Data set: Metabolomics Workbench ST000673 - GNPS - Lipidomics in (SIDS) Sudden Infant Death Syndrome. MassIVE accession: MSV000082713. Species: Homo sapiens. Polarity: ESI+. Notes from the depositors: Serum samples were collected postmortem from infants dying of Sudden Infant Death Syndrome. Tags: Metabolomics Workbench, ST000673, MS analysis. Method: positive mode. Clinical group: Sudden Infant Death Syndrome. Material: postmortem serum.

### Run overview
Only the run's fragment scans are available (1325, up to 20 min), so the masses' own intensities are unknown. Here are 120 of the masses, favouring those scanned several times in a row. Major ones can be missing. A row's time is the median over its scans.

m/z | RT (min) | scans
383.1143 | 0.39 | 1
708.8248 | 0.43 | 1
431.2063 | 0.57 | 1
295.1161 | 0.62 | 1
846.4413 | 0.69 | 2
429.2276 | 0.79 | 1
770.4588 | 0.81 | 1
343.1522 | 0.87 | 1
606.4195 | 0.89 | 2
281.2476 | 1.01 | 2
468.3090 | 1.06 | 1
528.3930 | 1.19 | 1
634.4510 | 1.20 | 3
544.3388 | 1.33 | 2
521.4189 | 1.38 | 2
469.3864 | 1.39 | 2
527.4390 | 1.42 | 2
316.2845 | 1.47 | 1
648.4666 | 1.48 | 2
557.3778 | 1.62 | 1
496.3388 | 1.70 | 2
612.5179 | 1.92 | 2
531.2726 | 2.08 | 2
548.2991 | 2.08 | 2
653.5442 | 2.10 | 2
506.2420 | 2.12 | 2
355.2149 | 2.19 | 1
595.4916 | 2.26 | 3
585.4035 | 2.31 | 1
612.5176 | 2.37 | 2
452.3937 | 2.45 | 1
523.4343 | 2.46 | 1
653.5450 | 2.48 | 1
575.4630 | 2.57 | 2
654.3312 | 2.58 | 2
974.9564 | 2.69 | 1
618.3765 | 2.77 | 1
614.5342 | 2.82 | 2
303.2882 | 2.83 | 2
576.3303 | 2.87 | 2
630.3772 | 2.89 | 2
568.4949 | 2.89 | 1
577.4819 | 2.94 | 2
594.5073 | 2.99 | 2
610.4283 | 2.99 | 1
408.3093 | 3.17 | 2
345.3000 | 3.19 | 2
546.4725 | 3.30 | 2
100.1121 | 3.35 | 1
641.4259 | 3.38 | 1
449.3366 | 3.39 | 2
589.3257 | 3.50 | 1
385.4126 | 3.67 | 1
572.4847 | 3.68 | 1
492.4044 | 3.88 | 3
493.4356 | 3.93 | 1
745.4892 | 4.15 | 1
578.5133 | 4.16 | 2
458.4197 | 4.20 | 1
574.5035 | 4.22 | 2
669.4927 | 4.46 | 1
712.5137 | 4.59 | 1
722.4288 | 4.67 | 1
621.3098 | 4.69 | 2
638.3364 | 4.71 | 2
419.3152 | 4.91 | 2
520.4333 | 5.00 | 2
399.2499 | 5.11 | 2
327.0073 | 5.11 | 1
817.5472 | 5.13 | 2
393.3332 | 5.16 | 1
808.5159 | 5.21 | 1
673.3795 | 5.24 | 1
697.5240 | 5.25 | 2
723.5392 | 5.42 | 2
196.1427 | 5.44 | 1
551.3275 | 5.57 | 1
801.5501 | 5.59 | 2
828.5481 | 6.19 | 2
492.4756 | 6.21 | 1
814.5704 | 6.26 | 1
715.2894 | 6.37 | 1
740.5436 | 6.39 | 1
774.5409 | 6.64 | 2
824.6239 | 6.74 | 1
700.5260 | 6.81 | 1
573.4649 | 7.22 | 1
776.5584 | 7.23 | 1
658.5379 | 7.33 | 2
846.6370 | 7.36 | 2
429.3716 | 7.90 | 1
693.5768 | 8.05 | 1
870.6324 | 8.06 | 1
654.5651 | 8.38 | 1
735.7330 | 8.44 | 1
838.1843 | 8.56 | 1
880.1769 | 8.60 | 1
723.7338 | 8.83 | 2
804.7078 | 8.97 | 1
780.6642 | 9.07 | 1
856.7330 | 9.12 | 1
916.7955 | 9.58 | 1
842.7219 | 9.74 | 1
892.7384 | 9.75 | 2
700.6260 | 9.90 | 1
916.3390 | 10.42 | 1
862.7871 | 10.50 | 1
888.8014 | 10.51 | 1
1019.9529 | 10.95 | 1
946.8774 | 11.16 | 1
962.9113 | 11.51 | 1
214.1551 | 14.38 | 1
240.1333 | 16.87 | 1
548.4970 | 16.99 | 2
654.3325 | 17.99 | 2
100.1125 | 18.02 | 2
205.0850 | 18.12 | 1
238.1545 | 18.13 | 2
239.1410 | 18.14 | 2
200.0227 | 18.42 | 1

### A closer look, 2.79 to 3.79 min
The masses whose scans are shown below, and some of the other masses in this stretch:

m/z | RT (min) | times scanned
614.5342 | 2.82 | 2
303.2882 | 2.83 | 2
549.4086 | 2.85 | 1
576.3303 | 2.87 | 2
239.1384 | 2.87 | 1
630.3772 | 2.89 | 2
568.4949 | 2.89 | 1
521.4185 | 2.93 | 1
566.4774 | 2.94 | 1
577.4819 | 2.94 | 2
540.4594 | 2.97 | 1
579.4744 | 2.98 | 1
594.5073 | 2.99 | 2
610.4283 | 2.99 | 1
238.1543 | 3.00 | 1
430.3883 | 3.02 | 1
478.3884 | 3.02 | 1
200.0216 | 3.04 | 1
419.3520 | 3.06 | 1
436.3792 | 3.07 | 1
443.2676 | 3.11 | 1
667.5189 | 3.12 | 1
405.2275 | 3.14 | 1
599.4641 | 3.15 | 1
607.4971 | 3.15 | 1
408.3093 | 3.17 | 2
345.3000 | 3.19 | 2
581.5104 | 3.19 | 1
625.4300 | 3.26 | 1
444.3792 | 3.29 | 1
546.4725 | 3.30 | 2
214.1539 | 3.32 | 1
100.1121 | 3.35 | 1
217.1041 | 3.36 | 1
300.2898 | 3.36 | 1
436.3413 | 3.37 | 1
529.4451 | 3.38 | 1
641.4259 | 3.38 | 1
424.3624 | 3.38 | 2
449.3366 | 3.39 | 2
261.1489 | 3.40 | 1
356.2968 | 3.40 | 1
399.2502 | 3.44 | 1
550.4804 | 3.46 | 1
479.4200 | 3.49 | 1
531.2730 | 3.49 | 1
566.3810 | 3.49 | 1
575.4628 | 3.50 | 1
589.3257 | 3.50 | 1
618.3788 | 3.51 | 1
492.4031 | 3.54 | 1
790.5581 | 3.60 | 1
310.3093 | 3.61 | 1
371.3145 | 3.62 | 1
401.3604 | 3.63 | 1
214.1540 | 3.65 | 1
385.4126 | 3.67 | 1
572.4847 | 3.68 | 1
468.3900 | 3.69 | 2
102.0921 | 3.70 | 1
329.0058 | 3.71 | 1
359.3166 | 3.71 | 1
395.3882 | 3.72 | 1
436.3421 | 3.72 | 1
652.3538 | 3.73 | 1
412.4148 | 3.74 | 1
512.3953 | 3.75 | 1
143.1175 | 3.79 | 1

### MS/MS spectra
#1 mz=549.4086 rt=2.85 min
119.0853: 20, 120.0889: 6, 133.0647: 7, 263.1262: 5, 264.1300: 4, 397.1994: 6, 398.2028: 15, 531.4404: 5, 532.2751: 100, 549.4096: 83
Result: Tentative composition C31H58NaO6+.

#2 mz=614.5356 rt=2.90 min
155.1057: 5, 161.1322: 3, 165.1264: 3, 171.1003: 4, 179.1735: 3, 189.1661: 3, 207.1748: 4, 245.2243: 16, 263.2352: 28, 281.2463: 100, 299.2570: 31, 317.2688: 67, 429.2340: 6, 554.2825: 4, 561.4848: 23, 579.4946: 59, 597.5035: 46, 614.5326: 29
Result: C36H72NO6+; most likely C36H68O6 as [M+NH4]+. No structure assigned. (p = 0.90).
Assigned peaks: 614.5326 = C36H72NO6+ precursor | 579.4946 = C36H67O5+ loss of H2O + NH3 | 561.4848 = C36H65O4+ loss of 2 H2O + NH3 | 317.2688 = C18H37O4+ | 299.2570 = C18H35O3+ | 281.2463 = C18H33O2+ | 263.2352 = C18H31O+ | 207.1748 = C14H23O+ | 171.1003 = C9H15O3+ | 155.1057 = C9H15O2+

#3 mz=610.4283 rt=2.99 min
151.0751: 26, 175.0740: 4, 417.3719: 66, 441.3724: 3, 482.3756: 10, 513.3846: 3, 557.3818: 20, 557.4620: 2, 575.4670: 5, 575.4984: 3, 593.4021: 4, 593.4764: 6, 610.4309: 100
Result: C34H60NO8+; most likely C34H56O8 as [M+NH4]+. No structure assigned. (p = 0.98). Class: Prenol lipids.
Assigned peaks: 610.4309 = C34H60NO8+ precursor | 593.4021 = C34H57O8+ loss of NH3 | 557.3818 = C34H53O6+ loss of 2 H2O + NH3 | 482.3756 = C32H50O3+• | 441.3724 = C30H49O2+ | 417.3719 = C28H49O2+ | 151.0751 = C9H11O2+
Candidates for C34H56O8 [M+NH4]+, with the chance of each: Cc1c(OC2OC(C(=O)O)C(O)C(O)C2O)cc2c(c1C)OC(C)(CCCC(C)CCCC(C)CCCC(C)C)CC2 (in silico) (0.19) | other (0.81)

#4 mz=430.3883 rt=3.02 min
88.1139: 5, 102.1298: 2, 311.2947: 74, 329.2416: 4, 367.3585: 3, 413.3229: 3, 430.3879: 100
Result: Formula candidates: C25H52NO4+, score 0.66.

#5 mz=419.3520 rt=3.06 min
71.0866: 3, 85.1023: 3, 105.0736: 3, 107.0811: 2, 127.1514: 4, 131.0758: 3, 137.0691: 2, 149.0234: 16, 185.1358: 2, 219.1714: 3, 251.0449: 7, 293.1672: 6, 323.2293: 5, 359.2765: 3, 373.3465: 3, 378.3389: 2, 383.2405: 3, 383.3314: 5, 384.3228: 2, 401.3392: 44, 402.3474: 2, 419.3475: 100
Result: Losses from the precursor: 2 H2O to 383.3314. Low-mass fragments fit 85.1023 C6H13+, 71.0866 C5H11+.

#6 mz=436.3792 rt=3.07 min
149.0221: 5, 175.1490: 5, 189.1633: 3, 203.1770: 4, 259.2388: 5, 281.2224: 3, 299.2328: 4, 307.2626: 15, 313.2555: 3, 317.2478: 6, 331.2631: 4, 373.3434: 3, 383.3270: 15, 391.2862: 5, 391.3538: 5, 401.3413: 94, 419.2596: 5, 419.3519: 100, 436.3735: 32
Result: Composition C27H50NO3+; not identified further. (p = 1.00). Class: Steroids and steroid derivatives.
Assigned peaks: 436.3735 = C27H50NO3+ precursor | 419.3519 = C27H47O3+ loss of NH3 | 401.3413 = C27H45O2+ loss of H2O + NH3 | 307.2626 = C20H35O2+ | 175.1490 = C13H19+

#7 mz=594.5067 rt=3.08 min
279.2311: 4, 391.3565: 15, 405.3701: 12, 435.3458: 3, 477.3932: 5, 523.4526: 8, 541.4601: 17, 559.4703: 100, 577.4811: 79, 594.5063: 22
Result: C36H68NO5+; most likely C36H64O5 as [M+NH4]+. No structure assigned. (p = 0.88).
Assigned peaks: 594.5063 = C36H68NO5+ precursor | 577.4811 = C36H65O5+ loss of NH3 | 559.4703 = C36H63O4+ loss of H2O + NH3 | 541.4601 = C36H61O3+ loss of 2 H2O + NH3 | 523.4526 = C36H59O2+ | 477.3932 = C30H53O4+ | 405.3701 = C27H49O2+ | 391.3565 = C26H47O2+ | 279.2311 = C18H31O2+

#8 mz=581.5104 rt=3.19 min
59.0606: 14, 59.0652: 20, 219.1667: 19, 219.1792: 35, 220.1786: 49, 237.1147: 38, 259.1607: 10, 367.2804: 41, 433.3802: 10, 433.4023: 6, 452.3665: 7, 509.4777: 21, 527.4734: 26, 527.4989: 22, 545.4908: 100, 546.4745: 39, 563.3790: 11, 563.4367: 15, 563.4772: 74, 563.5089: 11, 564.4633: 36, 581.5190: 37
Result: Losses from the precursor: H2O + NH3 to 546.4745, 2 H2O to 545.4908. Low-mass fragments fit 59.0606 C2H7N2+.

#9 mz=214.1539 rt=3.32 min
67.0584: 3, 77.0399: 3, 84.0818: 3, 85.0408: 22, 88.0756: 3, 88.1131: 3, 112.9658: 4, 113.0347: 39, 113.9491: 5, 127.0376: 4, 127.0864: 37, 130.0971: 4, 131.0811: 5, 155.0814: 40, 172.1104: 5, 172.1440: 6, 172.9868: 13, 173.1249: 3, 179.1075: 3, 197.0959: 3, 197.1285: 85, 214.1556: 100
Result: Tentative composition C10H20N3O2+. (p = 0.74).
Assigned peaks: 214.1556 = C10H20N3O2+ precursor | 197.1285 = C10H17N2O2+ loss of NH3 | 172.1440 = C8H18N3O+ loss of C2H2O | 155.0814 = C7H11N2O2+ loss of C3H9N | 131.0811 = C5H11N2O2+ loss of C5H9N | 130.0971 = C5H12N3O+ loss of C5H8O | 127.0864 = C6H11N2O+ loss of C4H9NO | 113.0347 = C4H5N2O2+ | 88.1131 = C5H14N+ | 85.0408 = C3H5N2O+ | 84.0818 = C5H10N+

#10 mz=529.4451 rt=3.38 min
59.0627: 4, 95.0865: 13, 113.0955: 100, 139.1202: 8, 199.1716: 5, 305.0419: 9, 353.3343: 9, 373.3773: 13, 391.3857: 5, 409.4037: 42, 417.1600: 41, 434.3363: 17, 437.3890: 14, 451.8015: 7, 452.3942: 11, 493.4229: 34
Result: Losses from the precursor: 2 H2O to 493.4229. Low-mass fragments fit 95.0865 C7H11+.

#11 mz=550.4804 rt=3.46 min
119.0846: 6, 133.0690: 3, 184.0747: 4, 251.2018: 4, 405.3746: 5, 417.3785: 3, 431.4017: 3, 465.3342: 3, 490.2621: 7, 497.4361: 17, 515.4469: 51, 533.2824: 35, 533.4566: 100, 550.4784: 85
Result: Losses from the precursor: NH3 to 533.4566, H2O + NH3 to 515.4469.

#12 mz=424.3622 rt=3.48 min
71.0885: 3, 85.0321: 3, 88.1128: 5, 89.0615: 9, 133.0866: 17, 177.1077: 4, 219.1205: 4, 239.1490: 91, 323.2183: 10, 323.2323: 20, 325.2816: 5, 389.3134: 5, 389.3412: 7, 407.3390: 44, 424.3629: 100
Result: [M+NH4]+ of C22H46O6: Laureth-5, CCCCCCCCCCCCOCCOCCOCCOCCOCCO, or an isomer much like it. (p = 0.92). Class: Organooxygen compounds.
Assigned peaks: 424.3629 = C22H50NO6+ precursor | 407.3390 = C22H47O6+ loss of NH3 | 239.1490 = C10H23O6+
Candidates for C22H46O6 [M+NH4]+, with the chance of each: Laureth-5, CCCCCCCCCCCCOCCOCCOCCOCCOCCO (0.38) | CCCCCCCCCCC(C)OCCOCCOCCOCCOCCO (0.04) | other (0.58)

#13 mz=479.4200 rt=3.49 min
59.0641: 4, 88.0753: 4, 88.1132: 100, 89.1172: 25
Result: Low-mass fragments fit 88.1132 C5H14N+. Formula candidates: C29H55N2O3+, score 0.29.

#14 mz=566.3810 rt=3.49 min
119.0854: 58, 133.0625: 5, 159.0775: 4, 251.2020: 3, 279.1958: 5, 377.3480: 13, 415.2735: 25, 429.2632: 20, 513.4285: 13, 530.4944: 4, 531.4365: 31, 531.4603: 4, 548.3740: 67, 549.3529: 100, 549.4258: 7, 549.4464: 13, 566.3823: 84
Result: Losses from the precursor: NH3 to 549.3529, H2O to 548.3740. Low-mass fragments fit 119.0854 C9H11+. Formula candidates: C33H53NNaO5+, score 0.15.

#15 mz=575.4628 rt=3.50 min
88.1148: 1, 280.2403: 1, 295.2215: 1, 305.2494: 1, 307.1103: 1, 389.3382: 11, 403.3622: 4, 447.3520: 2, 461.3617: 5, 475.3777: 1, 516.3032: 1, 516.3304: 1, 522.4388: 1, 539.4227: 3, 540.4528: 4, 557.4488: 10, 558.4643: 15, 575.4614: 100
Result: Formula candidates: C31H63N2O7+, score 0.47.

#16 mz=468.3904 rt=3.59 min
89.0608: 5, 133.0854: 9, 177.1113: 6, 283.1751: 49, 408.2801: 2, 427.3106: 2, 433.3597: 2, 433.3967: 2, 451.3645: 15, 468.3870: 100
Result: Tentatively Hexaethylene glycol monododecyl ether, CCCCCCCCCCCCOCCOCCOCCOCCOCCOCCO or a related isomer (C24H50O7, [M+NH4]+). (p = 0.51). Class: Organooxygen compounds.
Assigned peaks: 468.3870 = C24H54NO7+ precursor | 451.3645 = C24H51O7+ loss of NH3 | 283.1751 = C12H27O7+
Candidates for C24H50O7 [M+NH4]+, with the chance of each: Hexaethylene glycol monododecyl ether, CCCCCCCCCCCCOCCOCCOCCOCCOCCOCCO (0.27) | CCCCCCCCCCC(C)OCCOCCOCCOCCOCCOCCO (in silico) (0.04) | CCCCCCCC(CCCC)OCCOCCOCCOCCOCCOCCO (0.03) | other (0.66)

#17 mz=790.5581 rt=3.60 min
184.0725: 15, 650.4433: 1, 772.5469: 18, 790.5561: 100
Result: Tentative composition C42H81NO10P+. (p = 0.90). Class: Glycerophospholipids.
Assigned peaks: 790.5561 = C42H81NO10P+ precursor | 772.5469 = C42H79NO9P+ loss of H2O | 184.0725 = C5H15NO4P+

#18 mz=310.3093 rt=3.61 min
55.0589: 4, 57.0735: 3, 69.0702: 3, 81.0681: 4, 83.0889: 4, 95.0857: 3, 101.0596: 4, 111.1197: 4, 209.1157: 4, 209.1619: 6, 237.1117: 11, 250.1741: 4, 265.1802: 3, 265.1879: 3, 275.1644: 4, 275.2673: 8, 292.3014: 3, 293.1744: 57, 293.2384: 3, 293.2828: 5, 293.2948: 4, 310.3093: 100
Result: Tentative composition C20H40NO+. A better scan would help confirm this.

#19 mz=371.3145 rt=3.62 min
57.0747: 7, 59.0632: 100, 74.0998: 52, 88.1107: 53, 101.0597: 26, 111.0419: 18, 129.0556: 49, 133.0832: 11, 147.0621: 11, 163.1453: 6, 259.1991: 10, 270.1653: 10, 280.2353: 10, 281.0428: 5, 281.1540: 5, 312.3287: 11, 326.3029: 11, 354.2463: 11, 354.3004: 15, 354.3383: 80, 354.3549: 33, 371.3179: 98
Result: Tentative composition C22H43O4+. The call may need more than this one scan.

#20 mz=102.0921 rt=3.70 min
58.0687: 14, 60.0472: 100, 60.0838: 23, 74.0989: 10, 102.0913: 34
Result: Tentative composition C5H12NO+.

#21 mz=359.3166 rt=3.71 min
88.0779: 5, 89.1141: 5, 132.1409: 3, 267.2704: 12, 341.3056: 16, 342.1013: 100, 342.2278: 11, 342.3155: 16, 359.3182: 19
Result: Composition C21H43O4+; not identified further.

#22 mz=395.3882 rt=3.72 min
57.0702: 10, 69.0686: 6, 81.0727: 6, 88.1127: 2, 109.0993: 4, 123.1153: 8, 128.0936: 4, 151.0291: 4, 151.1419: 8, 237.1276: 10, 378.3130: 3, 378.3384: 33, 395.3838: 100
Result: Low-mass fragments fit 88.1127 C5H14N+, 69.0686 C5H9+, 57.0702 C4H9+.

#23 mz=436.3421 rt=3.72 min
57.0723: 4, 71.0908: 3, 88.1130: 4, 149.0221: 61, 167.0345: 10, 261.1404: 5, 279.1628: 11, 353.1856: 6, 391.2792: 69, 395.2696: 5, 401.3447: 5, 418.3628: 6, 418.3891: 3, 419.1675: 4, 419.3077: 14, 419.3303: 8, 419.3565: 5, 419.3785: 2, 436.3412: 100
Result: Tentative composition C26H46NO4+. The call may need more than this one scan.

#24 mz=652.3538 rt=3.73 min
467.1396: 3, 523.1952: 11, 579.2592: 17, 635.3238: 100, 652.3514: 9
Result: Tentative composition C34H56NO7P2+. (p = 0.57).
Assigned peaks: 652.3514 = C34H56NO7P2+ precursor | 635.3238 = C34H53O7P2+ loss of NH3 | 579.2592 = C30H45O7P2+ loss of C4H11N

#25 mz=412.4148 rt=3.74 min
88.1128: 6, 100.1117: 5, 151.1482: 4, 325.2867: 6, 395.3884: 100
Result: C26H54NO2+; most likely C26H50O2 as [M+NH4]+. No structure assigned. (p = 0.80). Class: Fatty Acyls.
Assigned peaks: 395.3884 = C26H51O2+ loss of NH3

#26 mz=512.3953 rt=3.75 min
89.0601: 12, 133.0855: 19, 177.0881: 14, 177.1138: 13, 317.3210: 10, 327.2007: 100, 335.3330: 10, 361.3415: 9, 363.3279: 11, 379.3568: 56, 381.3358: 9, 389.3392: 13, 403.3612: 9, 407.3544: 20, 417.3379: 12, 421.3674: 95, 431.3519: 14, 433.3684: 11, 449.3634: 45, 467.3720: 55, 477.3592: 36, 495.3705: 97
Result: Tentative composition C29H54NO6+. (p = 0.65).
Assigned peaks: 495.3705 = C29H51O6+ loss of NH3 | 477.3592 = C29H49O5+ loss of H2O + NH3 | 467.3720 = C28H51O5+ loss of CH3NO | 449.3634 = C28H49O4+ loss of CH5NO2 | 433.3684 = C28H49O3+ loss of CH5NO3 | 431.3519 = C28H47O3+ | 421.3674 = C27H49O3+ loss of C2H5NO3 | 417.3379 = C27H45O3+ | 407.3544 = C26H47O3+ | 389.3392 = C26H45O2+ | 381.3358 = C24H45O3+ | 379.3568 = C25H47O2+ | 363.3279 = C24H43O2+ | 335.3330 = C23H43O+ | 317.3210 = C23H41+

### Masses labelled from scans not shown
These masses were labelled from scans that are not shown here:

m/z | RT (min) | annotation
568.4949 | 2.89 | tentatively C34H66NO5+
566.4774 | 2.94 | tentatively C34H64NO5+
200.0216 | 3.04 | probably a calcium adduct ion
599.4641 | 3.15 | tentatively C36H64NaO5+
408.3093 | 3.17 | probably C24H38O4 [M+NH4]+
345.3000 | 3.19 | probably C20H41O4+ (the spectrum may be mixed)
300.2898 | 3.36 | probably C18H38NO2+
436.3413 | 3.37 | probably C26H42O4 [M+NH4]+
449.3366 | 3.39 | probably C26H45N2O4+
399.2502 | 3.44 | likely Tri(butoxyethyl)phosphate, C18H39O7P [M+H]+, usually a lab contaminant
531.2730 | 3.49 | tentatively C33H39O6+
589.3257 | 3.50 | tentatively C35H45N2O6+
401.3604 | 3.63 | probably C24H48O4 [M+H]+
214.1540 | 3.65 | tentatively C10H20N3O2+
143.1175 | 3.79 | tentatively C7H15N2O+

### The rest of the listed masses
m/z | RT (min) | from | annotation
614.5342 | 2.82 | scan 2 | probably C36H68O6 [M+NH4]+
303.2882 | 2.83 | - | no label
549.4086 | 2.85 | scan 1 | tentatively C31H58NaO6+
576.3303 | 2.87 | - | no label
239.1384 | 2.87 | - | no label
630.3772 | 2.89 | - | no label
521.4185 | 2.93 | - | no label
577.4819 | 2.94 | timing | probably [M+H]+ of the molecule that gives 594.5073 (C36H64O5)
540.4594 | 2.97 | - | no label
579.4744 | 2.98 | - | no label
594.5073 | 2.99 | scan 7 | probably C36H64O5 [M+NH4]+
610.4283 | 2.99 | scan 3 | probably C34H56O8 [M+NH4]+
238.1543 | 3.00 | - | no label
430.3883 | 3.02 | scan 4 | no label
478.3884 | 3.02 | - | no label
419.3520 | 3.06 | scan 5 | no label
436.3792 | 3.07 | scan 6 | C27H50NO3+
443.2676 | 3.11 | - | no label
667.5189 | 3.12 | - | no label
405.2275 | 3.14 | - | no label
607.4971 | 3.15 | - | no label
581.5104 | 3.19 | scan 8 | no label
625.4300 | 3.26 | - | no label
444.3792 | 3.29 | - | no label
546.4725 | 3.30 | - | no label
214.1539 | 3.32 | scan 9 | tentatively C10H20N3O2+
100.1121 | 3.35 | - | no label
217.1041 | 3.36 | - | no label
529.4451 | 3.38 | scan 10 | no label
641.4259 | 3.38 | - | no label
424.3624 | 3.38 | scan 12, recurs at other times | Laureth-5 or an isomer, C22H46O6 [M+NH4]+, usually a lab contaminant (perhaps background, or a peak's tail)
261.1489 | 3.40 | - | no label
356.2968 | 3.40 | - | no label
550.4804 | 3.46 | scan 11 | no label
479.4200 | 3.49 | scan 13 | no label
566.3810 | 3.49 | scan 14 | no label
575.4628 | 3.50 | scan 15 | no label
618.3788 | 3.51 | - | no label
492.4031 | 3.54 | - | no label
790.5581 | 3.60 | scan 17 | tentatively C42H81NO10P+
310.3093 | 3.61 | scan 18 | tentatively C20H40NO+
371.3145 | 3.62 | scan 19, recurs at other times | tentatively C22H43O4+ (perhaps background, or a peak's tail)
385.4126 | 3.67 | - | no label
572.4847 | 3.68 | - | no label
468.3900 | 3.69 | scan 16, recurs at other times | tentatively Hexaethylene glycol monododecyl ether or an isomer, C24H50O7 [M+NH4]+, usually a lab contaminant (perhaps background, or a peak's tail)
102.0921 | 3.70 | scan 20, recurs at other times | tentatively C5H12NO+ (perhaps background, or a peak's tail)
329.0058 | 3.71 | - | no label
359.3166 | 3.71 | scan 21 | probably C21H43O4+
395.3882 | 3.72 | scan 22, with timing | probably [M+H]+ of the molecule that gives 412.4148 (C26H50O2)
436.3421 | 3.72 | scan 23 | tentatively C26H46NO4+
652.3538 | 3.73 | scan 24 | tentatively C34H56NO7P2+
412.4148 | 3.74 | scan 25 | probably C26H50O2 [M+NH4]+
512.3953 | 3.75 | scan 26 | tentatively C29H54NO6+

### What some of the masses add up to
- At 2.99 min, 2 masses probably come from one molecule, C36H64O5: 594.5073 [M+NH4]+ and 577.4819 [M+H]+.
- At 3.74 min, 2 masses probably come from one molecule, C26H50O2: 412.4148 [M+NH4]+ and 395.3882 [M+H]+.